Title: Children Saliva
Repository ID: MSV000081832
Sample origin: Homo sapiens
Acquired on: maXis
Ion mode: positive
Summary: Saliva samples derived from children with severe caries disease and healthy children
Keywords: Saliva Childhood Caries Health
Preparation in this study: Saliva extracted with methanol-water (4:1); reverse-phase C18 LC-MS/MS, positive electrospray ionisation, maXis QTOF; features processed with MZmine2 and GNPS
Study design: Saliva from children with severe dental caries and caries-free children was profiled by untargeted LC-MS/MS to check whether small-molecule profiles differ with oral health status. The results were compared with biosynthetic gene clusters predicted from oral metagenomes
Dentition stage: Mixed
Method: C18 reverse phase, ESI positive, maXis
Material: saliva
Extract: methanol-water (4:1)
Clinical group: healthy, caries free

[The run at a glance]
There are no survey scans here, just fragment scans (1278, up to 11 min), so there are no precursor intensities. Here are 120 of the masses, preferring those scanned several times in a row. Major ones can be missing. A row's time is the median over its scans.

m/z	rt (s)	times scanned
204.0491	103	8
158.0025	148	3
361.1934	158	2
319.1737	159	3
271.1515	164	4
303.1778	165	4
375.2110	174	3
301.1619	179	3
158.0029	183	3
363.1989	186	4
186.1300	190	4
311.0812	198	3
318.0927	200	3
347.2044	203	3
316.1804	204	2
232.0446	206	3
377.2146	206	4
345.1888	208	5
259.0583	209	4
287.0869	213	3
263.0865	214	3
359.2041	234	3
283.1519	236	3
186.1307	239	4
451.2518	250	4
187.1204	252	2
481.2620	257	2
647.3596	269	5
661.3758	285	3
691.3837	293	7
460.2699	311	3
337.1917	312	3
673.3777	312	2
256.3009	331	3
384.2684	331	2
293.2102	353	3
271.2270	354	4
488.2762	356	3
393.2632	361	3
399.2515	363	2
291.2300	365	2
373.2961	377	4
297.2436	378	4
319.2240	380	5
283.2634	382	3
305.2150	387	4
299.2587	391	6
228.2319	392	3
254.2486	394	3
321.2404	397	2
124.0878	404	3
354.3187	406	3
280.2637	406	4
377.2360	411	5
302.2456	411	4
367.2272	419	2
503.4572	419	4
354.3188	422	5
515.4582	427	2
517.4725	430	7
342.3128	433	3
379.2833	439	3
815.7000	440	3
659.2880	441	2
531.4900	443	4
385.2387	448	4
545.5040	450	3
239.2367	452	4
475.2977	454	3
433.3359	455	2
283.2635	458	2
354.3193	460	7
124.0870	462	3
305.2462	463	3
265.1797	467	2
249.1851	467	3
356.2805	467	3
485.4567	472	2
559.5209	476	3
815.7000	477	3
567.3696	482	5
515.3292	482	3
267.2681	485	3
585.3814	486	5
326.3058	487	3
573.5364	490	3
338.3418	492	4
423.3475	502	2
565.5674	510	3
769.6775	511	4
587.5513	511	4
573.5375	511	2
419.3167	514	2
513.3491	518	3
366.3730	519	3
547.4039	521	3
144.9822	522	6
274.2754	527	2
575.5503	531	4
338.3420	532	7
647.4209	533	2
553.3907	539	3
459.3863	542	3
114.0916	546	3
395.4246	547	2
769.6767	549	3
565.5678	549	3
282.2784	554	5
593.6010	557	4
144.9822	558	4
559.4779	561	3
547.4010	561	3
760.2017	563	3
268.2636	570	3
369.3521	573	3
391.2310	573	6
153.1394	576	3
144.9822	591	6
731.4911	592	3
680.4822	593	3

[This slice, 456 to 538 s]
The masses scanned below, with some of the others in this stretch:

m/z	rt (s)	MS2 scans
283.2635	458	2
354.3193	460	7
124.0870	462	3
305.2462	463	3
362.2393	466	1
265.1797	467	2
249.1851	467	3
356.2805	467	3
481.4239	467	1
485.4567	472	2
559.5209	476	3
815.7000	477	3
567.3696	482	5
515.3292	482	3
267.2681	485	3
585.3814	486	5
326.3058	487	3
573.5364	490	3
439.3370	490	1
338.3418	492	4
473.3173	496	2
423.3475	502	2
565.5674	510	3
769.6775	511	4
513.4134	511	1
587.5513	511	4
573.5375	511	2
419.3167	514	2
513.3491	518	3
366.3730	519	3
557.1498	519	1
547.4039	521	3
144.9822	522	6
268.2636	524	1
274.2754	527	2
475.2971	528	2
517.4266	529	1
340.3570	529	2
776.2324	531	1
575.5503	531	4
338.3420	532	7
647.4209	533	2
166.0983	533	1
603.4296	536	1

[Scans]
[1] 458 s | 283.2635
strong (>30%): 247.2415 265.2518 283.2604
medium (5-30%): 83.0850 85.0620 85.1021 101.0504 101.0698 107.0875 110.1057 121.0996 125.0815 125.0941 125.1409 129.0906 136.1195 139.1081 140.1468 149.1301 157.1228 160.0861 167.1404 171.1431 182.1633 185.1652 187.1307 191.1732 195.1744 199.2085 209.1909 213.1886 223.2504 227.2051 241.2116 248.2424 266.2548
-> Ion formula C18H35O2+; adduct and structure open. Confidence 1.00.
Peaks:
- 83.0850: C6H11+
- 85.1021: C6H13+
- 129.0906: C7H13O2+
- 157.1228: C9H17O2+
- 195.1744: C13H23O+
- 209.1909: C14H25O+
- 247.2415: C18H31+
- 265.2518: C18H33O+
- 283.2604: precursor

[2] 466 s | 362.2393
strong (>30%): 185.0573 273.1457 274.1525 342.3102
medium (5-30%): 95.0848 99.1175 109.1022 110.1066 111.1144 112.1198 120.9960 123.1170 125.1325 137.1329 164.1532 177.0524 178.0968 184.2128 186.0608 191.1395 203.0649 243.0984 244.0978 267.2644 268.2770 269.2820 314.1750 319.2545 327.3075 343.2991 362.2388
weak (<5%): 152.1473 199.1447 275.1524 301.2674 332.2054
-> Small ions: 137.1329 C10H17+, 125.1325 C9H17+, 123.1170 C9H15+, 109.1022 C8H13+, 99.1175 C7H15+, 95.0848 C7H11+. No formula scored well. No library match.

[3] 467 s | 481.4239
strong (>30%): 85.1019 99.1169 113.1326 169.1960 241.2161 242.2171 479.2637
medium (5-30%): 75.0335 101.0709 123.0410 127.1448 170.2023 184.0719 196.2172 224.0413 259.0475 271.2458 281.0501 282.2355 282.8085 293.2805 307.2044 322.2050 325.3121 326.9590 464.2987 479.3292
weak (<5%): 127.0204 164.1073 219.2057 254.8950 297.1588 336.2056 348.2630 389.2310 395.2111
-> Ion formula C30H57O4+; adduct and structure open. Confidence 0.94.
Peaks:
- 85.1019: C6H13+
- 99.1169: C7H15+
- 113.1326: C8H17+
- 169.1960: C12H25+
- 241.2161: C15H29O2+
- 325.3121: C21H41O2+

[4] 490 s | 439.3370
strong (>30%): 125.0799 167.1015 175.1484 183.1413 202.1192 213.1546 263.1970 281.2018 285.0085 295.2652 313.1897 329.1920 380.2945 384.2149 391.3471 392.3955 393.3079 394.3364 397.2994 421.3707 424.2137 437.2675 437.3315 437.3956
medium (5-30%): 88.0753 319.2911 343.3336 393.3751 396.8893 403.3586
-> Mass differences fit HCl to 403.3586. Small ions: 88.0753 C4H10NO+. No formula scored well. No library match.

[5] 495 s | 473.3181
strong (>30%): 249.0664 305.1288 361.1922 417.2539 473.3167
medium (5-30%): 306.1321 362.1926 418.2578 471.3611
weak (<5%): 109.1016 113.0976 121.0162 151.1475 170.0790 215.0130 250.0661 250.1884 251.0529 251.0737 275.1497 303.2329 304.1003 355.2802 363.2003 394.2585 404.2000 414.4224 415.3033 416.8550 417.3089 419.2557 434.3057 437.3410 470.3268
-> Ion C29H46O3P+, likely [M+H]+ of C29H45O3P; structure open. Confidence 0.92. Likely class: Benzene and substituted derivatives.
Chance of each structure for C29H45O3P [M+H]+:
- CC(C)(C)c1ccc(OP(C)(=O)Oc2ccc(C(C)(C)C)cc2C(C)(C)C)c(C(C)(C)C)c1 25%
- bis(2,4-ditert-butylphenyl) methyl phosphite, COP(Oc1ccc(C(C)(C)C)cc1C(C)(C)C)Oc1ccc(C(C)(C)C)cc1C(C)(C)C 14%
- Cc1cc(C(C)(C)C)c(OP(O)Oc2ccc(C(C)(C)C)cc2C(C)(C)C)c(C(C)(C)C)c1 11%
- something else 50%
Peaks:
- 249.0664: C13H14O3P+
- 305.1288: C17H22O3P+
- 361.1922: C21H30O3P+
- 417.2539: C25H38O3P+
- 473.3167: precursor

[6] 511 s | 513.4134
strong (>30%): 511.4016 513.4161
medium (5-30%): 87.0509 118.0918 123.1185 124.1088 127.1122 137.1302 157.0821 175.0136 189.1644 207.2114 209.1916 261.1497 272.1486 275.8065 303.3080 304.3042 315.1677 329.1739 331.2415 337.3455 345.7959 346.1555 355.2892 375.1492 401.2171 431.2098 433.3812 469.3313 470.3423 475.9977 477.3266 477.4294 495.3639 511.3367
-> Small ions: 127.1122 C8H15O+. No formula scored well. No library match.

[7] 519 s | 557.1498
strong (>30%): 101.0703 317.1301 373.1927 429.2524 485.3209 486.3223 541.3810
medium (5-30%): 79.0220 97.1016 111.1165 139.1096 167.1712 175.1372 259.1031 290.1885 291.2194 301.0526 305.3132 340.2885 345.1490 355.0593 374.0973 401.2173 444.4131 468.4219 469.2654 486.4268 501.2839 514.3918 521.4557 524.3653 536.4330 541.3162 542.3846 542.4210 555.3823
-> Small ions: 111.1165 C8H15+, 101.0703 C4H9N2O+, 97.1016 C7H13+. No formula scored well. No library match.

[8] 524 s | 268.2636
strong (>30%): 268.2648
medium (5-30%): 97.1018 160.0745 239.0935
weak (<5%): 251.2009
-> Best ion formula, uncertain: C17H34NO+.

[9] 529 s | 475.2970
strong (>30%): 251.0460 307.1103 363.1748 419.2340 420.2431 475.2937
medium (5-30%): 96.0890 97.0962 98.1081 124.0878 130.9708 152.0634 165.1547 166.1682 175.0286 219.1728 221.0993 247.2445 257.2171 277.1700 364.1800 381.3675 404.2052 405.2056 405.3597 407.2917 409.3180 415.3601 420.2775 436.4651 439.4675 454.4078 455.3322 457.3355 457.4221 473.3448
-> Best ion formula, uncertain: C28H44O4P+. A better scan would help confirm this. Confidence 0.83.
Chance of each structure for C28H43O4P [M+H]+:
- CC(C)(C)CC(C)(C)c1ccc(OP(=O)(O)Oc2ccc(C(C)(C)CC(C)(C)C)cc2)cc1 14%
- bis(2,4-ditert-butylphenyl) hydrogen phosphate, CC(C)(C)c1ccc(OP(=O)(O)Oc2ccc(C(C)(C)C)cc2C(C)(C)C)c(C(C)(C)C)c1 5%
- bis(4-octylphenyl) hydrogen phosphate, CCCCCCCCc1ccc(OP(=O)(O)Oc2ccc(CCCCCCCC)cc2)cc1 3%
- something else 78%
Peaks:
- 219.1728: C15H23O+
- 251.0460: C12H12O4P+
- 307.1103: C16H20O4P+
- 419.2340: C24H36O4P+
- 420.2431: C24H37O4P+•
- 475.2937: precursor

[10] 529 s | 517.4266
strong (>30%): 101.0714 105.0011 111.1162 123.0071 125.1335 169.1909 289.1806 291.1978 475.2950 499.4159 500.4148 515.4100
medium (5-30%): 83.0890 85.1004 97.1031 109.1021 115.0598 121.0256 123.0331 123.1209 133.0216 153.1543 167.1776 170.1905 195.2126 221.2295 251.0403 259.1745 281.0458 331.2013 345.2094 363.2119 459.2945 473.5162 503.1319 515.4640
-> Best ion formula, uncertain: C33H57O4+.

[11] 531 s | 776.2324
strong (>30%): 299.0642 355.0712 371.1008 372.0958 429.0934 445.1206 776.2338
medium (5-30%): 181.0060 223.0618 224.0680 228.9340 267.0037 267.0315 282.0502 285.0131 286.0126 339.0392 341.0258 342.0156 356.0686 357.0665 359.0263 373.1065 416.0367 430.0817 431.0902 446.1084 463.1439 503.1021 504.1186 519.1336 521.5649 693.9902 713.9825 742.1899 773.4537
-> Likely siloxane background ion. A better scan would help confirm this. Confidence 0.93.

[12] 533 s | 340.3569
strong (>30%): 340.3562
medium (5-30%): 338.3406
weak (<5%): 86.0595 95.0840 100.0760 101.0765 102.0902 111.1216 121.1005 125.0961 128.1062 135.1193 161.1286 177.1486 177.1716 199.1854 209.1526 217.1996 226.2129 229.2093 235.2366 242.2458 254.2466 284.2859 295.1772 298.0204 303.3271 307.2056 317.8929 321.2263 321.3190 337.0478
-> Ion formula C22H46NO+; adduct and structure open. A better scan would help confirm this.

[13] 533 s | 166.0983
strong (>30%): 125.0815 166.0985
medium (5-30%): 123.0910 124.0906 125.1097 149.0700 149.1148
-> Best ion formula, uncertain: C8H12N3O+. A better scan would help confirm this.

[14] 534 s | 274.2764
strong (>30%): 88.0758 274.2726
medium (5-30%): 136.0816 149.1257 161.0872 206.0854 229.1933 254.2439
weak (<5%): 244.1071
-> Best ion formula, uncertain: C16H36NO2+. A better scan would help confirm this.

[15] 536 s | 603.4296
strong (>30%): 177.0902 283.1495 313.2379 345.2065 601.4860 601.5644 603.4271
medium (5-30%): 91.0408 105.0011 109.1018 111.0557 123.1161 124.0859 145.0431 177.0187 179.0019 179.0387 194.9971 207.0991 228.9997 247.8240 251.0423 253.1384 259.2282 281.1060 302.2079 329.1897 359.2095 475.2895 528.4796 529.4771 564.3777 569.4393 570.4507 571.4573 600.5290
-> Mass differences fit H2S to 569.4393. Small ions: 123.1161 C9H15+, 111.0557 C5H7N2O+, 109.1018 C8H13+. No formula scored well. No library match.

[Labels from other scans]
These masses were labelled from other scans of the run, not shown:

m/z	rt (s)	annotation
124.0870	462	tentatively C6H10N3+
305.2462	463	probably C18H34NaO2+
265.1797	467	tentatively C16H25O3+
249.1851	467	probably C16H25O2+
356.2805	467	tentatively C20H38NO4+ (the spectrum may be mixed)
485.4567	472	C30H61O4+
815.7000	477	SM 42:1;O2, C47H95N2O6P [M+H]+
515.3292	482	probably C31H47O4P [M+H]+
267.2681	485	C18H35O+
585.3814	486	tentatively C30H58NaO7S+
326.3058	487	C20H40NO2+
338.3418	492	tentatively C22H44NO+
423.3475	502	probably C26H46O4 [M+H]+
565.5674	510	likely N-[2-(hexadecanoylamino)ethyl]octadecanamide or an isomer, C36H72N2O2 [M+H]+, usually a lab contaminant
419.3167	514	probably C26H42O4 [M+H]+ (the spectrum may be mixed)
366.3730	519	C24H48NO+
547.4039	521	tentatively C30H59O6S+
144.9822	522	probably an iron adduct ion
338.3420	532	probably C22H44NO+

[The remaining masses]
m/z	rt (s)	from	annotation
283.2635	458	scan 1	C18H35O2+
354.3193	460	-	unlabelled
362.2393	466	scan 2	unlabelled
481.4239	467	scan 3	C30H57O4+
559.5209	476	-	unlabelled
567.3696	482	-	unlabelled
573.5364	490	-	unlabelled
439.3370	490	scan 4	unlabelled
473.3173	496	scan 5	probably C29H45O3P [M+H]+
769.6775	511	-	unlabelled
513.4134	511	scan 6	unlabelled
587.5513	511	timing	probably [M+Na]+ of the molecule that gives 565.5674 (likely N-[2-(hexadecanoylamino)ethyl]octadecanamide or an isomer), usually a lab contaminant
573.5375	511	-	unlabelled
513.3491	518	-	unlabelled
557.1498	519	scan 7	unlabelled
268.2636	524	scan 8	tentatively C17H34NO+
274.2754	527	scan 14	tentatively C16H36NO2+
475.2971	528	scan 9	tentatively C28H44O4P+
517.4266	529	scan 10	tentatively C33H57O4+
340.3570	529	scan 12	probably C22H46NO+
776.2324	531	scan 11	probably a siloxane background ion
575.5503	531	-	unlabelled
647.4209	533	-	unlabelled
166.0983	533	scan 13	tentatively C8H12N3O+
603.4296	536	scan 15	unlabelled

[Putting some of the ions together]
- At 510 s, 2 masses probably come from one molecule, likely N-[2-(hexadecanoylamino)ethyl]octadecanamide or an isomer (C36H72N2O2), usually a lab contaminant: 565.5674 [M+H]+ and 587.5513 [M+Na]+.